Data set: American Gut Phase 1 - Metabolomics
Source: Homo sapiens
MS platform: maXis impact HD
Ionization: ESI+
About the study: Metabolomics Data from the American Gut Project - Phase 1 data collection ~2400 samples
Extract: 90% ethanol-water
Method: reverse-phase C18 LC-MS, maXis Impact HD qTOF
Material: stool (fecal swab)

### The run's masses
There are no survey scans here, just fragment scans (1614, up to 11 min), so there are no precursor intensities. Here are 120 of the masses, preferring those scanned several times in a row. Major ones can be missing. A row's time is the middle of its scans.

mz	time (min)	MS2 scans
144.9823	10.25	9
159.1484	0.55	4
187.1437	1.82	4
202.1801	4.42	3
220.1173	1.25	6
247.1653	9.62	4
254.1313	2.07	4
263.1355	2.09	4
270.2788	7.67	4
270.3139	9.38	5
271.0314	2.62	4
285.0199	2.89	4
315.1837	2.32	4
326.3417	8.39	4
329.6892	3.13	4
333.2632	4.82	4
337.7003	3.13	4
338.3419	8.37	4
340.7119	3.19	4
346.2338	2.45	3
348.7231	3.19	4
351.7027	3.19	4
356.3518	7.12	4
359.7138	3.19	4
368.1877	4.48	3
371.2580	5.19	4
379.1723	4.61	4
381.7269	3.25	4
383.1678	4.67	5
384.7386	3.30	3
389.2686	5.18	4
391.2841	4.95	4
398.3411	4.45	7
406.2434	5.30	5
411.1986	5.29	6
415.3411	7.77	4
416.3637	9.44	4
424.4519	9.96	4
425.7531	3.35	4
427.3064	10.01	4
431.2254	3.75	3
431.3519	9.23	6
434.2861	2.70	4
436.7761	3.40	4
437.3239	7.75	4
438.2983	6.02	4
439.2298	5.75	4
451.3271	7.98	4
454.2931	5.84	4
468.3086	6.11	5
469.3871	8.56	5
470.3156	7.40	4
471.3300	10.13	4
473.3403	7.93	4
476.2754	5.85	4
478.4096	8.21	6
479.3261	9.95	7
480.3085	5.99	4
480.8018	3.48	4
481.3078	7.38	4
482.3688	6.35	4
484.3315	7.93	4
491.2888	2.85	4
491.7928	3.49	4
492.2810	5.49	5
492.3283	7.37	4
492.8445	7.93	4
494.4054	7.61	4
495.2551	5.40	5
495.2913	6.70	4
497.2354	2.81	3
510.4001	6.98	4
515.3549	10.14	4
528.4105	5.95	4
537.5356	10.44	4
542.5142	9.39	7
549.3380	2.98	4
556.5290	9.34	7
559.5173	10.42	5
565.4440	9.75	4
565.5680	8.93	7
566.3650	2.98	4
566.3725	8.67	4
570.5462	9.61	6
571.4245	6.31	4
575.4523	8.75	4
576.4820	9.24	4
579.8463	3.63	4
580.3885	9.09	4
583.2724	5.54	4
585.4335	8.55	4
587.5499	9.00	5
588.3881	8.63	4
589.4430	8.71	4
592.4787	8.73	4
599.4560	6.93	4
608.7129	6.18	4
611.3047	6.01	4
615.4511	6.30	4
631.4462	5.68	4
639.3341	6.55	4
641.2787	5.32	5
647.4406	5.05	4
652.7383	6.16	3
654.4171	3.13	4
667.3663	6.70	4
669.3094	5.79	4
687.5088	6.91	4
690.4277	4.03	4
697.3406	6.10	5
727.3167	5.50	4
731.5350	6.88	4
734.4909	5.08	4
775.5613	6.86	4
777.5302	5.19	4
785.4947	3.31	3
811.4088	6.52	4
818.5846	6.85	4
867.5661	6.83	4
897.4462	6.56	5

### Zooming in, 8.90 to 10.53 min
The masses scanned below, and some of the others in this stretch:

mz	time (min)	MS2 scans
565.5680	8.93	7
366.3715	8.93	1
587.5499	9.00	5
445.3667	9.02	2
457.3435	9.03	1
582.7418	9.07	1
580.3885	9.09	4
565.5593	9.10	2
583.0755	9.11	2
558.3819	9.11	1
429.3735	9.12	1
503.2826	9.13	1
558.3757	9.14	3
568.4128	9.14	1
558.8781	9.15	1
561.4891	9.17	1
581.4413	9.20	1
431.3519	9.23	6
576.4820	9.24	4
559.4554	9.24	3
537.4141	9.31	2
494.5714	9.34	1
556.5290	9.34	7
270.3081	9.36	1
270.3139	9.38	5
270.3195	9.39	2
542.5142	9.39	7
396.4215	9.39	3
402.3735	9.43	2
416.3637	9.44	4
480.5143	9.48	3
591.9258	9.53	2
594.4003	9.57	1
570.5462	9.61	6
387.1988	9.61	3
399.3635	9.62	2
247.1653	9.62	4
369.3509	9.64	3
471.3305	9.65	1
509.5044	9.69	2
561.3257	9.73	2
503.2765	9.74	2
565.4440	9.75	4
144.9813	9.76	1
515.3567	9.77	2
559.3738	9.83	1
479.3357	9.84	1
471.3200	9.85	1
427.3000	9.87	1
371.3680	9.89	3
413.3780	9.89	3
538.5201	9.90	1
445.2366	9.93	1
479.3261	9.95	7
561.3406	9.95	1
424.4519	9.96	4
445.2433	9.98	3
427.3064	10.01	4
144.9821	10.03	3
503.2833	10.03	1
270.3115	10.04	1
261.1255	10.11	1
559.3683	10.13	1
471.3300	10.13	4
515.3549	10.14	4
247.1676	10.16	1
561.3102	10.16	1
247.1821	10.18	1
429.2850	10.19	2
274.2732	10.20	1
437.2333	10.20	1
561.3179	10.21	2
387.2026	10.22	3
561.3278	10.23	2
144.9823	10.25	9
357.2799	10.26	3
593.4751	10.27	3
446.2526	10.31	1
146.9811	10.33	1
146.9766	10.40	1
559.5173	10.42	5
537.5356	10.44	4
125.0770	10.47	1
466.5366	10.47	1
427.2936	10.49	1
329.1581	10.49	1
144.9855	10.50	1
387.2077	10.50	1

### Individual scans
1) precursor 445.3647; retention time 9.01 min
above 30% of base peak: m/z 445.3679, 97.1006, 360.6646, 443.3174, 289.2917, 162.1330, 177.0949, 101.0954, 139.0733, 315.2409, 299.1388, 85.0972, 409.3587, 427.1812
Tentative composition C29H49O3+. This scan alone may not settle the call.

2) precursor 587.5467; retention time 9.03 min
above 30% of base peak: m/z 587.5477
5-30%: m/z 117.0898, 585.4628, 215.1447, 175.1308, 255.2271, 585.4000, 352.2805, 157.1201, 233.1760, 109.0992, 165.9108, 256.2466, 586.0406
Tentative composition C36H72N2NaO2+. This ion alone may not settle the call.

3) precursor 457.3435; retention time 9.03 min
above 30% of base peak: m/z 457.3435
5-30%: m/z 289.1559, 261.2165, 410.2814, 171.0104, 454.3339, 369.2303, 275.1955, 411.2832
Tentative composition C28H45N2O3+. This scan alone may not settle the call. Estimated probability 0.64.
Annotated peaks:
261.2165 C13H29N2O3+
289.1559 C16H21N2O3+
369.2303 C23H31NO3+•
410.2814 C27H38O3+•
457.3435 C28H45N2O3+ (precursor)

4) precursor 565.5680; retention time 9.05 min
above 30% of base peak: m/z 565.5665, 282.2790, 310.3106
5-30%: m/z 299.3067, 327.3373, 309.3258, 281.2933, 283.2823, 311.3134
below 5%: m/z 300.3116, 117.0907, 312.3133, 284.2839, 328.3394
[M+H]+ of C36H72N2O2; probably N-[2-(hexadecanoylamino)ethyl]octadecanamide, CCCCCCCCCCCCCCCCCC(=O)NCCNC(=O)CCCCCCCCCCCCCCC or a near isomer. Estimated probability 0.73. Likely class: Fatty Acyls.
Annotated peaks:
117.0907 C6H13O2+
281.2933 C18H37N2+
282.2790 C18H36NO+
299.3067 C18H39N2O+
309.3258 C20H41N2+
310.3106 C20H40NO+
327.3373 C20H43N2O+
565.5665 C36H73N2O2+ (precursor)

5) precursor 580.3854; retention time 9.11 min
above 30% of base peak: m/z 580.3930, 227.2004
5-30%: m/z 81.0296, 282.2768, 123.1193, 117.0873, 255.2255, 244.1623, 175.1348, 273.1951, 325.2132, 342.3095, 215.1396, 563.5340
Formula: undetermined. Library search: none.

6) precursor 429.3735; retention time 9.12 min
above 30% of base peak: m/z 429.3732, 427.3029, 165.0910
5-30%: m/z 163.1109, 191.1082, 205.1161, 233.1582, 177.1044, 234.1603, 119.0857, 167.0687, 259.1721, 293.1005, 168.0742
Tentative composition C29H49O2+.

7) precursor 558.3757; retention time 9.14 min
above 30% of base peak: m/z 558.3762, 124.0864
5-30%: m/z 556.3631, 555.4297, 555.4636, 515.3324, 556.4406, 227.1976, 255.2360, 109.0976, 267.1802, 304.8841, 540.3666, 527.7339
Losses from the precursor: H2O to 540.3666. Low-mass fragments fit 124.0864 C6H10N3+. Formula: undetermined. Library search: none.

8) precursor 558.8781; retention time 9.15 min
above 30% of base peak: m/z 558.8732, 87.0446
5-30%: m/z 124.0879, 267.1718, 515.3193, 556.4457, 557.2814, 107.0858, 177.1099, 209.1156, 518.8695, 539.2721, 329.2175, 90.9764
Low-mass fragments fit 107.0858 C8H11+, 87.0446 C4H7O2+. Formula: undetermined. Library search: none.

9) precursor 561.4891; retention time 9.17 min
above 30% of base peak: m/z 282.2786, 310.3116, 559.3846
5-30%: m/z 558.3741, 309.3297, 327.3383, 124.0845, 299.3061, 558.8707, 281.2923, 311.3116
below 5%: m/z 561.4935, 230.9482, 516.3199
Tentative composition C36H65O4+. This scan alone may not settle the call. Much of the strong signal is not assigned to this ion.

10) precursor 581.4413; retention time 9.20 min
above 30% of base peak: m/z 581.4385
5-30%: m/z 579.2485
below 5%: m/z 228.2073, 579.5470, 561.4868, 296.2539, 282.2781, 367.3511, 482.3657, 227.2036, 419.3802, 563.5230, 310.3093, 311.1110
Tentative composition C32H62NaO7+. This ion alone may not settle the call.

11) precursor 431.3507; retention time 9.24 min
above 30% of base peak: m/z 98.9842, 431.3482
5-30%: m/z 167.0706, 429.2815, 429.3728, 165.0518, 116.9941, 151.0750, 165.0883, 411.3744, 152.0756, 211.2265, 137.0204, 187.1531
Tentative composition C28H47O3+. This scan alone may not settle the call. Much of the strong signal is not assigned to this ion.

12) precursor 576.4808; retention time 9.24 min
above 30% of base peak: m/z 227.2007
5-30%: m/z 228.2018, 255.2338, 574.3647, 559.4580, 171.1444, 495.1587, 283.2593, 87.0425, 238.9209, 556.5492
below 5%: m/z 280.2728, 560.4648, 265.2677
Likely formula C32H62O7 ([M+NH4]+, ion C32H66NO7+). This scan alone may not settle the call. Estimated probability 0.71.
Annotated peaks:
227.2007 C14H27O2+
559.4580 C32H63O7+ (NH3 lost)
Chance of each structure for C32H62O7 [M+NH4]+:
CCCCCCCCCCCC(=O)OCCOCCOCCOCCOC(=O)CCCCCCCCCCC, p=21%
none of these, p=79%

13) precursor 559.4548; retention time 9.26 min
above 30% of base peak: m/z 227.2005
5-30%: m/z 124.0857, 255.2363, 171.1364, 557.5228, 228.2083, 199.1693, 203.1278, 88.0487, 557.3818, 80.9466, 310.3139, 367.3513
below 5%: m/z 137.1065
Comes out with scan 12, and the two masses fit one molecule, C32H62O7, as [M+NH4]+ there and [M+H]+ here. The ion is then C32H63O7+.
Annotated peaks:
199.1693 C12H23O2+
203.1278 C10H19O4+
227.2005 C14H27O2+
Chance of each structure for C32H62O7 [M+H]+:
CCCCCCCCCCCC(=O)OCCOCCOCCOCCOC(=O)CCCCCCCCCCC, p=12%
none of these, p=88%

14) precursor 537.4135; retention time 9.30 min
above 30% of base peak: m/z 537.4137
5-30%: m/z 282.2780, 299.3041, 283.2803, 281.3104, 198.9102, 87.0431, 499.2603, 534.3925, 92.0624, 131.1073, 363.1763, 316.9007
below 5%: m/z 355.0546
Tentative composition C30H58NaO6+. This ion alone may not settle the call.

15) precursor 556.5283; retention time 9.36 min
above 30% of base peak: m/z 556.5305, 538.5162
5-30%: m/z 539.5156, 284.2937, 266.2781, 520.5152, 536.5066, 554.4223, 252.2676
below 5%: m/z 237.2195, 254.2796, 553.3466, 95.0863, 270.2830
Tentatively the lipid Cer 34:0;O3 (C34H69NO4, [M+H]+). This scan alone may not settle the call. Estimated probability 0.54.
Annotated peaks:
95.0863 C7H11+
237.2195 C16H29O+
252.2676 C17H34N+
284.2937 C18H38NO+
538.5162 C34H68NO3+ (H2O lost)
556.5305 C34H70NO4+ (precursor)

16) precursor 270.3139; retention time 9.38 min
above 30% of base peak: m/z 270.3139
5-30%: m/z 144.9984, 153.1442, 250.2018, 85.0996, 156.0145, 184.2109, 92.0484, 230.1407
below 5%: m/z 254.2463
Tentative composition C18H40N+. This scan alone may not settle the call.

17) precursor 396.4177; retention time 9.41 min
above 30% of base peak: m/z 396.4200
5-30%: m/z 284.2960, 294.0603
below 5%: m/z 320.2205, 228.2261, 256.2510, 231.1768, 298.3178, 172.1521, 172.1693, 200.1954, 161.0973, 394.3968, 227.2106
Tentative composition C26H54NO+. This scan alone may not settle the call.

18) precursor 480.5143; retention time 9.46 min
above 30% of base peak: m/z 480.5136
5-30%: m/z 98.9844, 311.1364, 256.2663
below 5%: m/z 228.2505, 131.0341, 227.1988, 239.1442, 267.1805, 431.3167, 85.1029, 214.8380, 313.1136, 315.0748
Tentative composition C32H66NO+. This scan alone may not settle the call.

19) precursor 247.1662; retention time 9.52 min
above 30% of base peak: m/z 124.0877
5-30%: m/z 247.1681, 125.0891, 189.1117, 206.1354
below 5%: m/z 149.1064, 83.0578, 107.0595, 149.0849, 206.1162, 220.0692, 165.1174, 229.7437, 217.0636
Composition C12H19N6+; not identified further. This scan alone may not settle the call.

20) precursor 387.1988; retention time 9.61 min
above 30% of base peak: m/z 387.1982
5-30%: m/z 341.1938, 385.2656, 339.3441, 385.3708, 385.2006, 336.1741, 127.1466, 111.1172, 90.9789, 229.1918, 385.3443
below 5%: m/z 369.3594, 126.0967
Losses from the precursor: CH2O2 to 341.1938. Low-mass fragments fit 111.1172 C8H15+. Formula: undetermined. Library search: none.

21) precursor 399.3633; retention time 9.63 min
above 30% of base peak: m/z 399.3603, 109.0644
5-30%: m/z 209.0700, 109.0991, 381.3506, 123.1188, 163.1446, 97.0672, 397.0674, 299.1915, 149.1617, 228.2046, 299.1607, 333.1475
Tentative composition C28H47O+.

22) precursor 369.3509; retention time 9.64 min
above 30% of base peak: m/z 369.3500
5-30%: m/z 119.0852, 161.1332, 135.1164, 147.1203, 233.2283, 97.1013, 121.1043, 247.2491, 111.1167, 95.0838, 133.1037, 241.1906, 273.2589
Tentative composition C27H45+.

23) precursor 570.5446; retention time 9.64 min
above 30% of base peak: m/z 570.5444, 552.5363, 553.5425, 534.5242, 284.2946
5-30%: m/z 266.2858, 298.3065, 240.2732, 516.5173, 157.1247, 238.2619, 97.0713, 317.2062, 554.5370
Tentatively the lipid Cer 35:0;O3 (C35H71NO4, [M+H]+).

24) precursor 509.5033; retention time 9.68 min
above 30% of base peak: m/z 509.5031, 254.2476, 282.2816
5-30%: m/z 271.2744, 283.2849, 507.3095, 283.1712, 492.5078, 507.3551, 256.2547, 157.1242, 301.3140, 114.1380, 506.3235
Tentative composition C32H65N2O2+.

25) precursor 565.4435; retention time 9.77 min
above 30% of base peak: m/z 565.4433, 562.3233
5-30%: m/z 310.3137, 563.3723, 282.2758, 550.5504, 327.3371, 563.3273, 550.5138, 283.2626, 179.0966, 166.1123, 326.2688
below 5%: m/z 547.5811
Tentative composition C32H62NaO6+. This ion alone may not settle the call.

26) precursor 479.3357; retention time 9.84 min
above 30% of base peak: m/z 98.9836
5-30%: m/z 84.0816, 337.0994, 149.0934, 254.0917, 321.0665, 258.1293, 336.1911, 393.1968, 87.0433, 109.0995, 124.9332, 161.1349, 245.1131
Low-mass fragments fit 87.0433 C4H7O2+, 84.0816 C5H10N+. Formula: undetermined. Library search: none.

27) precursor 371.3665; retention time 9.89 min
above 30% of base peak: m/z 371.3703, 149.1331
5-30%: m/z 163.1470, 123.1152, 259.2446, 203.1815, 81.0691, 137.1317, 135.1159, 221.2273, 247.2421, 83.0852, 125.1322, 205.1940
Low-mass fragments fit 163.1470 C12H19+, 149.1331 C11H17+, 137.1317 C10H17+, 135.1159 C10H15+, 125.1322 C9H17+, 83.0852 C6H11+, 81.0691 C6H9+. Formula: undetermined. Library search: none.

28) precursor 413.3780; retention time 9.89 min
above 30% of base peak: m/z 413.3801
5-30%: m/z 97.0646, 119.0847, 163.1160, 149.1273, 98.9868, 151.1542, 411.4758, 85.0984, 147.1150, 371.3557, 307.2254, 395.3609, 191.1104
Low-mass fragments fit 149.1273 C6H17N2O2+, 119.0847 C9H11+. Formula: undetermined. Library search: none.

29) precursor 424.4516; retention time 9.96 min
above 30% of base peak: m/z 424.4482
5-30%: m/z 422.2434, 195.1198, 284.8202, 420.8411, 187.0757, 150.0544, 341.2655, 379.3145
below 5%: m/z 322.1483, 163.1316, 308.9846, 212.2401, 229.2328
Tentative composition C28H58NO+. This scan alone may not settle the call.

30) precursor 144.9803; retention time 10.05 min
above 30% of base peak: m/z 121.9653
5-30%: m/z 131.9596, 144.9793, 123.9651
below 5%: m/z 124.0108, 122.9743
Likely inorganic or metal-containing ion. Estimated probability 0.80.

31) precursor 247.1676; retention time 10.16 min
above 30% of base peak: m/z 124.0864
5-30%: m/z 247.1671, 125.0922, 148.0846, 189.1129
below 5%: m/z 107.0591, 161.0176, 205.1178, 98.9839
Tentative composition C12H19N6+. This scan alone may not settle the call. Estimated probability 0.83.
Annotated peaks:
124.0864 C6H10N3+
189.1129 C10H13N4+ (C2H6N2 lost)
247.1671 C12H19N6+ (precursor)

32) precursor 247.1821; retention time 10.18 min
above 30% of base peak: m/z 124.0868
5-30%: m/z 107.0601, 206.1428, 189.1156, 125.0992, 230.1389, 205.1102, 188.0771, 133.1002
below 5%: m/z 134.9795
Low-mass fragments fit 107.0601 C6H7N2+. Formula: undetermined. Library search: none.

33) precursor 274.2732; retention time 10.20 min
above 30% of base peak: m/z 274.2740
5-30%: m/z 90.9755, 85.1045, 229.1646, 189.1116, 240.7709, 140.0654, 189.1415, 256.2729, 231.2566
Tentative composition C16H36NO2+. This scan alone may not settle the call.

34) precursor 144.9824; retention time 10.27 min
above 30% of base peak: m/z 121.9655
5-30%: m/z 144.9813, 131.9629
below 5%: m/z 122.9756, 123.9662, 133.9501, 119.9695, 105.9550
Likely inorganic or metal-containing ion. Estimated probability 0.80.

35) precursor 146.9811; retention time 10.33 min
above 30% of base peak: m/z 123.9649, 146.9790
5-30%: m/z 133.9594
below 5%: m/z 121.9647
Likely inorganic or metal-containing ion. Estimated probability 0.80.

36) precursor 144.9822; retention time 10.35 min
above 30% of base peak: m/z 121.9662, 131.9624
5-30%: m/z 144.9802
Tentative composition C5H2N2NaS+. This scan alone may not settle the call. Much of the strong signal is not assigned to this ion.

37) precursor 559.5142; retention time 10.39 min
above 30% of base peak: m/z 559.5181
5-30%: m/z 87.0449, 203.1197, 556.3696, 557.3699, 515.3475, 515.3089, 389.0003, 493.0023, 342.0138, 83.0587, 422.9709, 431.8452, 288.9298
Tentative composition C34H68N2NaO2+. This ion alone may not settle the call.

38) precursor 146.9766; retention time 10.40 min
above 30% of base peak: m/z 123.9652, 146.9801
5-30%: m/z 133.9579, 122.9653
Likely inorganic or metal-containing ion. Estimated probability 0.80.

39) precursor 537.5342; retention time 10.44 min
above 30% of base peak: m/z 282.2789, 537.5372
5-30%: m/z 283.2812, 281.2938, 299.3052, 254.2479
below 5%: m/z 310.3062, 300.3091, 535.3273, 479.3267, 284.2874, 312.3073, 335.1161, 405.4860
[M+H]+ of C34H68N2O2; a weak lead is N-[2-(hexadecanoylamino)ethyl]hexadecanamide, CCCCCCCCCCCCCCCC(=O)NCCNC(=O)CCCCCCCCCCCCCCC or something close to it. Estimated probability 0.63. Likely class: Fatty Acyls. This scan alone may not settle the call.
Annotated peaks:
254.2479 C16H32NO+
281.2938 C18H37N2+
282.2789 C18H36NO+
299.3052 C18H39N2O+
537.5372 C34H69N2O2+ (precursor)

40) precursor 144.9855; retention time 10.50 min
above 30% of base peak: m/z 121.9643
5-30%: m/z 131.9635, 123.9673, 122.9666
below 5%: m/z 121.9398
Likely inorganic or metal-containing ion. This scan alone may not settle the call. Estimated probability 0.56.

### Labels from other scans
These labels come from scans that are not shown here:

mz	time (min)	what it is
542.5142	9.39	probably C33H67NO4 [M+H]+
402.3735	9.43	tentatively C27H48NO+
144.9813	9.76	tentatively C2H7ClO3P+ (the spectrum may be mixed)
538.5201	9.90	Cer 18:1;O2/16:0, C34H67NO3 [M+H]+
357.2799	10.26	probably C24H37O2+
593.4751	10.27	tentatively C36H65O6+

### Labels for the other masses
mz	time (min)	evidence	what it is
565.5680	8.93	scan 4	likely N-[2-(hexadecanoylamino)ethyl]octadecanamide or an isomer, C36H72N2O2 [M+H]+, usually a lab contaminant
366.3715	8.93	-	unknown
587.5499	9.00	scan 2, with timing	probably [M+Na]+ of the molecule that gives 565.5680 (likely N-[2-(hexadecanoylamino)ethyl]octadecanamide or an isomer), usually a lab contaminant
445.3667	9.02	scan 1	tentatively C29H49O3+
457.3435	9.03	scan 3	tentatively C28H45N2O3+
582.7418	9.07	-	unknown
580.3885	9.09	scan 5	unknown
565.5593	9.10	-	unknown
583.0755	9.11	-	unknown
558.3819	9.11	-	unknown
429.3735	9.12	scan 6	tentatively C29H49O2+
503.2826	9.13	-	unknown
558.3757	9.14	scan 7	unknown
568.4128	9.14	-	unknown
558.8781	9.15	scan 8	unknown
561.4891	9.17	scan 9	tentatively C36H65O4+ (the spectrum may be mixed)
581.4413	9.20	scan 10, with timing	probably [M+Na]+ of the molecule that gives 576.4820 (C32H62O7)
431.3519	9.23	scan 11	tentatively C28H47O3+ (the spectrum may be mixed)
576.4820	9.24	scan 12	probably C32H62O7 [M+NH4]+
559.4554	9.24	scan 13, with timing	probably [M+H]+ of the molecule that gives 576.4820 (C32H62O7)
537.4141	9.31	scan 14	tentatively C30H58NaO6+
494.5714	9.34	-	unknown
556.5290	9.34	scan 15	tentatively Cer 34:0;O3, C34H69NO4 [M+H]+
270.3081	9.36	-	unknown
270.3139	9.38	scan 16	tentatively C18H40N+
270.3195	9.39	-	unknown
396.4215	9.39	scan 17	tentatively C26H54NO+
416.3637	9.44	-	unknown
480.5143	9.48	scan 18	tentatively C32H66NO+
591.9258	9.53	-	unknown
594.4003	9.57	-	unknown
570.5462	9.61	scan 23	tentatively Cer 35:0;O3, C35H71NO4 [M+H]+
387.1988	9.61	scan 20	unknown
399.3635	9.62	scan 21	tentatively C28H47O+
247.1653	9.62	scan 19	probably C12H19N6+
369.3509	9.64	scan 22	tentatively C27H45+
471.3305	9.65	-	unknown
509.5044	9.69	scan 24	tentatively C32H65N2O2+
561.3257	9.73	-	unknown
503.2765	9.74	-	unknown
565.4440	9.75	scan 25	tentatively C32H62NaO6+
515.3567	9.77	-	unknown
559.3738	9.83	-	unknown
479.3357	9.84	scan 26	unknown
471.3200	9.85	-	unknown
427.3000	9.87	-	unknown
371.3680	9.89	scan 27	unknown
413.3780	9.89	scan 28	unknown
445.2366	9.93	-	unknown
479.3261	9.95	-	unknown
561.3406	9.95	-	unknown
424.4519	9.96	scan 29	tentatively C28H58NO+
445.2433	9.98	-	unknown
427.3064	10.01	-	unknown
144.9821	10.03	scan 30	probably an inorganic or metal-containing ion
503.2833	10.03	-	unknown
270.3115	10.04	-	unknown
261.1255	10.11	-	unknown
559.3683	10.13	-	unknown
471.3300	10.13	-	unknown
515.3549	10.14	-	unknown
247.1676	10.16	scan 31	tentatively C12H19N6+
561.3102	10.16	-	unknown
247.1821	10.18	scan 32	unknown
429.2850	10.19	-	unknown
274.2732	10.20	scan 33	tentatively C16H36NO2+
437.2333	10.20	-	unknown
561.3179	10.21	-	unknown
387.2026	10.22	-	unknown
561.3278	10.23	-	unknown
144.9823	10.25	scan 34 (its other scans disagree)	probably an inorganic or metal-containing ion
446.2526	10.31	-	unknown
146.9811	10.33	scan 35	probably an inorganic or metal-containing ion
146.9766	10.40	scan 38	probably an inorganic or metal-containing ion
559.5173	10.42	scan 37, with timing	probably [M+Na]+ of the molecule that gives 537.5356 (tentatively N-[2-(hexadecanoylamino)ethyl]hexadecanamide or an isomer), usually a lab contaminant
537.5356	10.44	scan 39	tentatively N-[2-(hexadecanoylamino)ethyl]hexadecanamide or an isomer, C34H68N2O2 [M+H]+, usually a lab contaminant
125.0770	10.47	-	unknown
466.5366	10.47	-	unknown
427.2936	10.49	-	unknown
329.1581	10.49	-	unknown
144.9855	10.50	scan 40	probably an inorganic or metal-containing ion
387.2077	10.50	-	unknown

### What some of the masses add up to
- At 8.93 min, 2 masses probably come from one molecule, likely N-[2-(hexadecanoylamino)ethyl]octadecanamide or an isomer (C36H72N2O2), usually a lab contaminant: 565.5680 [M+H]+ and 587.5499 [M+Na]+.
- At 9.24 min, 3 masses probably come from one molecule, C32H62O7: 576.4820 [M+NH4]+, 559.4554 [M+H]+ and 581.4413 [M+Na]+.
- At 10.44 min, 2 masses probably come from one molecule, tentatively N-[2-(hexadecanoylamino)ethyl]hexadecanamide or an isomer (C34H68N2O2), usually a lab contaminant: 537.5356 [M+H]+ and 559.5173 [M+Na]+.